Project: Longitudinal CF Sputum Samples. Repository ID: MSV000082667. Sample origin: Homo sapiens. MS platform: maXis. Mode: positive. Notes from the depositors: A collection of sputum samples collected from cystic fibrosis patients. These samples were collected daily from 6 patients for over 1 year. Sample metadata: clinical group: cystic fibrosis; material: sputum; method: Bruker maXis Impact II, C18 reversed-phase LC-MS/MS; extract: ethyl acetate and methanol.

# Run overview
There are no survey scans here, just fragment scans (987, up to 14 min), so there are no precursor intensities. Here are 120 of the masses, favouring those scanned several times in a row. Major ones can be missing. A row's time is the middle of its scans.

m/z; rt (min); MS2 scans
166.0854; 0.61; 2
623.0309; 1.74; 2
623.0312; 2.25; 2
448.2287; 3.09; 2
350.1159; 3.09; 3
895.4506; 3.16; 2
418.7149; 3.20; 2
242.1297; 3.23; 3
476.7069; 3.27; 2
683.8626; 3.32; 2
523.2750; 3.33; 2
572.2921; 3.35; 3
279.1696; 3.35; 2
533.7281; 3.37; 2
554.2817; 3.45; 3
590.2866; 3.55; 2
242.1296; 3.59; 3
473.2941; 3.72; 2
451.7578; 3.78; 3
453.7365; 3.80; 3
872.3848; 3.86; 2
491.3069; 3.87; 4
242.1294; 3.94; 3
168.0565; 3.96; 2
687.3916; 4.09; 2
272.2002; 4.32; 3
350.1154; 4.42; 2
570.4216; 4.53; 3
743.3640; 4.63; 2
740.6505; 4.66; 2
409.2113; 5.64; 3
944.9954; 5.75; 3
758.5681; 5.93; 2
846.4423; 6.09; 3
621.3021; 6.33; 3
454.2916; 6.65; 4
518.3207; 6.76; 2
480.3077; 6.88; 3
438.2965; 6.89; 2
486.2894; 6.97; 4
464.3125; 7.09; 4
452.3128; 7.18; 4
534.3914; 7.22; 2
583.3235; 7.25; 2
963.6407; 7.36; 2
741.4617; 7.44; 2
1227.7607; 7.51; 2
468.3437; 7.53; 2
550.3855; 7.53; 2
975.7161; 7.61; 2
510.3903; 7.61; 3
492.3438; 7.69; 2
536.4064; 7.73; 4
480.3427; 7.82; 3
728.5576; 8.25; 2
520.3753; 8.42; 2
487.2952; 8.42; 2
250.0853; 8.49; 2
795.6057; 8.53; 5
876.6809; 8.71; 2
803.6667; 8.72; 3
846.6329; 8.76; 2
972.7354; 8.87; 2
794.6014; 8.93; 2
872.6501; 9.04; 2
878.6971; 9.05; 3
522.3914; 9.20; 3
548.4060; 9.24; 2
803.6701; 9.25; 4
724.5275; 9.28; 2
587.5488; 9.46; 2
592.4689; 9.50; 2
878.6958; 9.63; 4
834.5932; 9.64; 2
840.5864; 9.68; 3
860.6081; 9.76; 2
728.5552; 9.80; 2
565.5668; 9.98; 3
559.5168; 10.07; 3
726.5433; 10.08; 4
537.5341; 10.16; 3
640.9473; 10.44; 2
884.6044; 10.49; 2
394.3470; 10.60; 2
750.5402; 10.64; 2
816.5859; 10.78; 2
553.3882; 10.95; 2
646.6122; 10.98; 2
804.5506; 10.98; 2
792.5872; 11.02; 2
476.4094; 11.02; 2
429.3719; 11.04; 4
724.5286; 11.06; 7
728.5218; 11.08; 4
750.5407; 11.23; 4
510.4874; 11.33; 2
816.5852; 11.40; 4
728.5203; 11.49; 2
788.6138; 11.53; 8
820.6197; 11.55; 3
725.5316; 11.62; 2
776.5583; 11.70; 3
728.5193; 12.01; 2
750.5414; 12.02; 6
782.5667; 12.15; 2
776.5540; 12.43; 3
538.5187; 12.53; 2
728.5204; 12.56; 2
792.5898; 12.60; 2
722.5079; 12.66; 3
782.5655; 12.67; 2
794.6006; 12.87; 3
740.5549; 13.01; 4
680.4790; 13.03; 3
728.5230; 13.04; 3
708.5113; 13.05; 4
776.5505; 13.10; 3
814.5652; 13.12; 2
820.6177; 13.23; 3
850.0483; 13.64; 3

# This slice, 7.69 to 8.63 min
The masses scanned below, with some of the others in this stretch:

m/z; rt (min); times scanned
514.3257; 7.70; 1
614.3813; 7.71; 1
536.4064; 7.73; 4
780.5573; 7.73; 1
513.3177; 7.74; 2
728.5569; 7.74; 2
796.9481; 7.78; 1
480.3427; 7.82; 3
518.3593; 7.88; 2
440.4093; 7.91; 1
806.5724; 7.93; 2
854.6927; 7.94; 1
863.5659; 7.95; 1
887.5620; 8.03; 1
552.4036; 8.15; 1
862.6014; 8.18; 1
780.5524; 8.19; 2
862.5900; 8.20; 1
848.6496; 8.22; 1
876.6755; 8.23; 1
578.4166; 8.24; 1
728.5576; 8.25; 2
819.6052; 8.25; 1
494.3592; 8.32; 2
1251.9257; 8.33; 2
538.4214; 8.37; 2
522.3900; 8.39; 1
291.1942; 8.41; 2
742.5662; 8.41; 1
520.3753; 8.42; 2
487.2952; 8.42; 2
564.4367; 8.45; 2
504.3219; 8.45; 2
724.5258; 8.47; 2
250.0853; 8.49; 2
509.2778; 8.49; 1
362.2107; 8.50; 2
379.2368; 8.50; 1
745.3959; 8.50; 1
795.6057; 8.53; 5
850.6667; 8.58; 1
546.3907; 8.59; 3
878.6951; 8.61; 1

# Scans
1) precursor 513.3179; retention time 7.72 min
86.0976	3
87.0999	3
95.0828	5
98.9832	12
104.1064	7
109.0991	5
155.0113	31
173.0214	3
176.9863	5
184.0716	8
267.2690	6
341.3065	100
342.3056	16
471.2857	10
Ion formula C24H50O9P+; adduct and structure open. A better scan would help confirm this.

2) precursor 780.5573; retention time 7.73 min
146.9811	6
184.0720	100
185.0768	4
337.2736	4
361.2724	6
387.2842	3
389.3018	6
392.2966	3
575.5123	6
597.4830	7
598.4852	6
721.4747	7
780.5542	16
Ion C44H79NO8P+, likely [M+H]+ of C44H78NO8P; structure open. Class: Glycerophospholipids.
Assigned peaks: 361.2724 C23H37O3+ | 389.3018 C25H41O3+ | 721.4747 C41H70O8P+ (C3H9N lost) | 780.5542 precursor

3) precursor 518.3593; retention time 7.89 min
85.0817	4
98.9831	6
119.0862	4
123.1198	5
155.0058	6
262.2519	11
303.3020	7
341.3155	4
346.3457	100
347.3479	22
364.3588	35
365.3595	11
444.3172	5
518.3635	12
Tentatively the lipid LPE O-22:3 (C27H52NO6P, [M+H]+). A better scan would help confirm this.
Assigned peaks: 98.9831 H4O4P+ | 262.2519 C18H32N+ | 303.3020 C22H39+ | 346.3457 C24H44N+ | 518.3635 precursor

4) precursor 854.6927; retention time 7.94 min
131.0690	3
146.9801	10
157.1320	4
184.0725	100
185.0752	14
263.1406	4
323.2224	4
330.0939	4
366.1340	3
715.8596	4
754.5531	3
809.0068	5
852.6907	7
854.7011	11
Ion C50H97NO7P+, likely [M+H]+ of C50H96NO7P; structure open. A better scan would help confirm this.

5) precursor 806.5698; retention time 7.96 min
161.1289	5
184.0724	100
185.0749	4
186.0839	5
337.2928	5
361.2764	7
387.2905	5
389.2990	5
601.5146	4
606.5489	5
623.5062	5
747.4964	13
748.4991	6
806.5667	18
Probably PC 38:6, C46H80NO8P, as [M+H]+.
Assigned peaks: 601.5146 C39H69O4+ | 806.5667 precursor

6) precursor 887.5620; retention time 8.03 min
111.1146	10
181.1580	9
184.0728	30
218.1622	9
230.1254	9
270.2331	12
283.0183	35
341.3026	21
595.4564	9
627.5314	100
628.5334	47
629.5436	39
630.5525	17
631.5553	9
Probably PI 38:4, C47H83O13P, as [M+H]+.
Assigned peaks: 181.1580 C12H21O+ | 270.2331 C20H30+• | 283.0183 C8H12O9P+ | 341.3026 C21H41O3+ | 595.4564 C35H63O7+ | 627.5314 C41H71O4+ | 629.5436 C41H73O4+ | 630.5525 C41H74O4+•

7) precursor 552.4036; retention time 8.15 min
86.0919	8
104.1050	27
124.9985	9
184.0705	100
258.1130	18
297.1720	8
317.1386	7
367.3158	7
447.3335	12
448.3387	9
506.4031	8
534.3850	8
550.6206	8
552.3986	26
Ion formula C28H59NO7P+; adduct and structure open.

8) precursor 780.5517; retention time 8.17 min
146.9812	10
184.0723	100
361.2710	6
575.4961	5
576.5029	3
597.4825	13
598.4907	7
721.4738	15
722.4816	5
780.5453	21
Best ion formula, uncertain: C42H80NNaO8P+. Class: Glycerophospholipids.
Assigned peaks: 146.9812 C2H5NaO4P+ | 575.4961 C35H68NaO4+ | 721.4738 C39H71NaO8P+ (C3H9N lost) | 780.5453 precursor

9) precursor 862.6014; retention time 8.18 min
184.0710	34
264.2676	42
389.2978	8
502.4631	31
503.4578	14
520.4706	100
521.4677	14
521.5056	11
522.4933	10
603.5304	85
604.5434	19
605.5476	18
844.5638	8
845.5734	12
Neutral losses: NH3 to 845.5734. No confident formula. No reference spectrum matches.

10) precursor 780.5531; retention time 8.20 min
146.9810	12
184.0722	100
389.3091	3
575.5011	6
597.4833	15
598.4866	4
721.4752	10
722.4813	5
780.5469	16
Best ion formula, uncertain: C42H80NNaO8P+. Class: Glycerophospholipids.
Assigned peaks: 146.9810 C2H5NaO4P+ | 575.5011 C37H67O4+ | 721.4752 C39H71NaO8P+ (C3H9N lost) | 780.5469 precursor

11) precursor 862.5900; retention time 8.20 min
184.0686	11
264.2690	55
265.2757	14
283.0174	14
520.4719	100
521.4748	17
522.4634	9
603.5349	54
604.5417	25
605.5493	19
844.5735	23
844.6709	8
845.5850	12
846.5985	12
Best ion formula, uncertain: C47H86NNaO9P+. This ion alone may not settle the call.
Assigned peaks: 283.0174 C6H13NaO9P+ | 844.5735 C47H84NNaO8P+ (H2O lost) | 845.5850 C47H85NNaO8P+•

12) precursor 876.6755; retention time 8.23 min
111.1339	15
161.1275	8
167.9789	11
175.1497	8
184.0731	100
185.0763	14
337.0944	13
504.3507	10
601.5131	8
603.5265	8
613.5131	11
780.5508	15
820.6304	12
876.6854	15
Best ion formula, uncertain: C50H96NNaO7P+. This ion alone may not settle the call.
Assigned peaks: 603.5265 C37H72NaO4+ | 876.6854 precursor

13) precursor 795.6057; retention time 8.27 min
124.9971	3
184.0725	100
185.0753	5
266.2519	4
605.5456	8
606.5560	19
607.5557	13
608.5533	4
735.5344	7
Tentatively the lipid PC O-38:5 (C46H84NO7P, [M+H]+). The selected precursor is its M+1 isotope peak.

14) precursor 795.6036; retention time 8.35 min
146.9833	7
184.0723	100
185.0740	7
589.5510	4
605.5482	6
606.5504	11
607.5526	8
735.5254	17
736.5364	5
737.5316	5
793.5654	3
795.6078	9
Tentatively the lipid PC O-38:5 (C46H84NO7P, [M+H]+). The selected precursor is its M+1 isotope peak.

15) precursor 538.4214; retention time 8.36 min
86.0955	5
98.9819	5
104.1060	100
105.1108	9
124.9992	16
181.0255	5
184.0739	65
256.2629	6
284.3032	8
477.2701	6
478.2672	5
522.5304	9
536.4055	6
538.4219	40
Tentatively the lipid LPC O-20:0 (C28H60NO6P, [M+H]+).
Assigned peaks: 86.0955 C5H12N+ | 104.1060 C5H14NO+ | 124.9992 C2H6O4P+ | 181.0255 C5H10O5P+ | 256.2629 C16H34NO+ | 538.4219 precursor

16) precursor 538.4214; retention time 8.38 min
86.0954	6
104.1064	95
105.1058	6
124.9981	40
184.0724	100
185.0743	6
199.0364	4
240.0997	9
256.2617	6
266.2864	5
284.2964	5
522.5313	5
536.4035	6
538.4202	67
Tentatively the lipid LPC O-20:0 (C28H60NO6P, [M+H]+).
Assigned peaks: 86.0954 C5H12N+ | 104.1064 C5H14NO+ | 199.0364 C5H12O6P+ | 256.2617 C16H34NO+ | 538.4202 precursor

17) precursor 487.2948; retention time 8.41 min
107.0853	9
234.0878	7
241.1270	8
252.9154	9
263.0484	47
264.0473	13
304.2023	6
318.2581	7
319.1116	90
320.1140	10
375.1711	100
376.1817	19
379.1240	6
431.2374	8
Tentatively CC(C)(C)c1cc2c(c(C(C)(C)C)c1)OP(=O)(O)Oc1c(cc(C(C)(C)C)cc1C(C)(C)C)C2 (C29H43O4P, [M+H]+).

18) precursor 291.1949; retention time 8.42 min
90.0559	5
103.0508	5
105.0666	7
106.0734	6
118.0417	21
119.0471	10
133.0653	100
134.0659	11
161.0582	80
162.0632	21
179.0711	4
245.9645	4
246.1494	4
Best ion formula, uncertain: C18H27O3+. The call may need more than this one scan.

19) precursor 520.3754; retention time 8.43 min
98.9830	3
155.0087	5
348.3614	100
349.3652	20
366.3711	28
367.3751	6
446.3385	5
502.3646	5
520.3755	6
Probably LPE O-22:2, C27H54NO6P, as [M+H]+.
Assigned peaks: 155.0087 C3H8O5P+ | 348.3614 C24H46N+ | 366.3711 C24H48NO+ | 446.3385 C24H49NO4P+ (C3H6O2 lost) | 502.3646 C27H53NO5P+ (H2O lost) | 520.3755 precursor

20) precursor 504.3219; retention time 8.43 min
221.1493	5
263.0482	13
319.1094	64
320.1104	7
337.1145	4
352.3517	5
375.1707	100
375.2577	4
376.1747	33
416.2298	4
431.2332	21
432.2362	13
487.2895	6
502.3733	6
Elutes with scan 17, and together they fit one molecule, C29H43O4P, as [M+H]+ there and [M+NH4]+ here. The ion is then C29H47NO4P+.

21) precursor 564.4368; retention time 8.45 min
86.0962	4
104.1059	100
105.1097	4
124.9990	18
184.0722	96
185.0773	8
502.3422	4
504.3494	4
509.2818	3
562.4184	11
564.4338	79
Tentatively the lipid LPC O-22:1 (C30H62NO6P, [M+H]+).
Assigned peaks: 86.0962 C5H12N+ | 104.1059 C5H14NO+ | 124.9990 C2H6O4P+ | 564.4338 precursor

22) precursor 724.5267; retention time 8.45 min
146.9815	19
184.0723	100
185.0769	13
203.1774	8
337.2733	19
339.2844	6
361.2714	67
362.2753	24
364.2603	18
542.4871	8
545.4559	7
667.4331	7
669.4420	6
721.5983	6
Ion formula C41H75NO7P+; adduct and structure open. Class: Glycerophospholipids.
Assigned peaks: 203.1774 C15H23+ | 337.2733 C21H37O3+ | 361.2714 C23H37O3+

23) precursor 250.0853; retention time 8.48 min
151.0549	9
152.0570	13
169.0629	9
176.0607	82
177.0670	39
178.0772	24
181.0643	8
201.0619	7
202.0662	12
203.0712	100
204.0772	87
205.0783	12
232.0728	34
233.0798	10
Best ion formula, uncertain: C16H12NO2+. The call may need more than this one scan.

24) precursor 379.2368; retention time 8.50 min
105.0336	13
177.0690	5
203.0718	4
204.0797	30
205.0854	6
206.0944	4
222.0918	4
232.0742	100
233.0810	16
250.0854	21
Octocrylene, CCCCC(CC)COC(=O)C(C#N)=C(c1ccccc1)c1ccccc1; C24H27NO2, [M+NH4]+. No standard was run. Much of the strong signal is not assigned to this ion.

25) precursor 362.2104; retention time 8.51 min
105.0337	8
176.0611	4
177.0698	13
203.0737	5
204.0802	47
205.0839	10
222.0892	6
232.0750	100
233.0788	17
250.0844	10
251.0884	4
Appears at about the same time as scan 24, and the two masses fit one molecule, C24H27NO2, as [M+NH4]+ there and [M+H]+ here. Octocrylene, CCCCC(CC)COC(=O)C(C#N)=C(c1ccccc1)c1ccccc1; C24H27NO2, [M+H]+. No standard was run. Class: Benzene and substituted derivatives.
Assigned peaks: 105.0337 C7H5O+ | 177.0698 C14H9+ | 204.0802 C15H10N+ from *C(C#N)=C(c1ccccc1)c1ccccc1 | 222.0892 C15H12NO+ | 232.0750 C16H10NO+ from *C(=O)C(C#N)=C(c1ccccc1)c1ccccc1 | 250.0844 C16H12NO2+ from *OC(=O)C(C#N)=C(c1ccccc1)c1ccccc1
Ranked candidates for C24H27NO2 [M+H]+: Octocrylene, CCCCC(CC)COC(=O)C(C#N)=C(c1ccccc1)c1ccccc1, p=0.96 | none of these, p=0.04

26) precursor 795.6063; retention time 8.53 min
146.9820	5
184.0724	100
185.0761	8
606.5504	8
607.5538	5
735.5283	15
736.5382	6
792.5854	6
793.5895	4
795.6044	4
Tentatively the lipid PC O-38:5 (C46H84NO7P, [M+H]+). The selected precursor is its M+1 isotope peak.

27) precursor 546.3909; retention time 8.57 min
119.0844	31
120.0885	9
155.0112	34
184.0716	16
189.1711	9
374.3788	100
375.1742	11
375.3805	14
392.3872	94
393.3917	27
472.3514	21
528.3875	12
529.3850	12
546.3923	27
Fragments with one fitting formula: 119.0844 C9H11+. No confident formula. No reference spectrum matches.

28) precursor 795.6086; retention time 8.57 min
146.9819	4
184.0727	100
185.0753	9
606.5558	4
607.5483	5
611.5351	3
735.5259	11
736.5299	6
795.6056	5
Tentatively the lipid PC O-38:5 (C46H84NO7P, [M+H]+). The selected precursor is its M+1 isotope peak.

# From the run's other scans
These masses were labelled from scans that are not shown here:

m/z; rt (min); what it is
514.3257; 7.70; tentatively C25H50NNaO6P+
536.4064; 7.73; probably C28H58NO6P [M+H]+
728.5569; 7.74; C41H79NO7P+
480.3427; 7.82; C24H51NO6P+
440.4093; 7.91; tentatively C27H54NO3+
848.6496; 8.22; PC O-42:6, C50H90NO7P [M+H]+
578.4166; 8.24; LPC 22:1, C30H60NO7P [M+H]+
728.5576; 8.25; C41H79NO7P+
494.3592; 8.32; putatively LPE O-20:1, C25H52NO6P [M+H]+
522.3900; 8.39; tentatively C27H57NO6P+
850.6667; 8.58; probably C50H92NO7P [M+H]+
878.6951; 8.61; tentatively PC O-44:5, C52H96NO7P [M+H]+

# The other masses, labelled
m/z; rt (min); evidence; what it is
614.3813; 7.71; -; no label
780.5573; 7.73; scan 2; probably C44H78NO8P [M+H]+
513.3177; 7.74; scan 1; probably C24H50O9P+
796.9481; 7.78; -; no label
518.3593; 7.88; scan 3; tentatively LPE O-22:3, C27H52NO6P [M+H]+
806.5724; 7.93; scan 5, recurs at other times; likely PC 38:6, C46H80NO8P [M+H]+ (perhaps background, or a peak's tail)
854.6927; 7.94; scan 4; probably C50H96NO7P [M+H]+
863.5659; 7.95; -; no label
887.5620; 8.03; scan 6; likely PI 38:4, C47H83O13P [M+H]+
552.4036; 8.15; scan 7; probably C28H59NO7P+
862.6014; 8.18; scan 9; no label
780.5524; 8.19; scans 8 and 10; tentatively C42H80NNaO8P+
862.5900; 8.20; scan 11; tentatively C47H86NNaO9P+
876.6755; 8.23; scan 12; tentatively C50H96NNaO7P+
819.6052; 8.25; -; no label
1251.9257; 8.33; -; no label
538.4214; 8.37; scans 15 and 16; tentatively LPC O-20:0, C28H60NO6P [M+H]+
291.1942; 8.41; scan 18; tentatively C18H27O3+
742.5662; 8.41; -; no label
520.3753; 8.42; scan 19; likely LPE O-22:2, C27H54NO6P [M+H]+
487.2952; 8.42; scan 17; tentatively CC(C)(C)c1cc2c(c(C(C)(C)C)c1)OP(=O)(O)Oc1c(cc(C(C)(C)C)cc1C(C)(C)C)C2, C29H43O4P [M+H]+, usually a lab contaminant
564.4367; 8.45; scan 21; tentatively LPC O-22:1, C30H62NO6P [M+H]+
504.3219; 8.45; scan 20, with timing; probably [M+NH4]+ of the molecule that gives 487.2952 (C29H43O4P), usually a lab contaminant
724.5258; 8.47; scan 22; C41H75NO7P+
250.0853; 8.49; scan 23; tentatively C16H12NO2+
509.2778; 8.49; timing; probably [M+Na]+ of the molecule that gives 487.2952 (C29H43O4P), usually a lab contaminant
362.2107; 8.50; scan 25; Octocrylene, C24H27NO2 [M+H]+, usually a lab contaminant
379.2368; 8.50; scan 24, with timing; probably [M+NH4]+ of the molecule that gives 362.2107 (Octocrylene), usually a lab contaminant
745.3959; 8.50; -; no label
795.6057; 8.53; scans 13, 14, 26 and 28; perhaps an isotope peak of C46H85NO7P+
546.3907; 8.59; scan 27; no label

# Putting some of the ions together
- At 8.42 min, 3 masses probably come from one molecule, tentatively CC(C)(C)c1cc2c(c(C(C)(C)C)c1)OP(=O)(O)Oc1c(cc(C(C)(C)C)cc1C(C)(C)C)C2 (C29H43O4P), usually a lab contaminant: 487.2952 [M+H]+, 509.2778 [M+Na]+ and 504.3219 [M+NH4]+.
- At 8.50 min, 2 masses probably come from one molecule, Octocrylene (C24H27NO2), usually a lab contaminant: 362.2107 [M+H]+ and 379.2368 [M+NH4]+.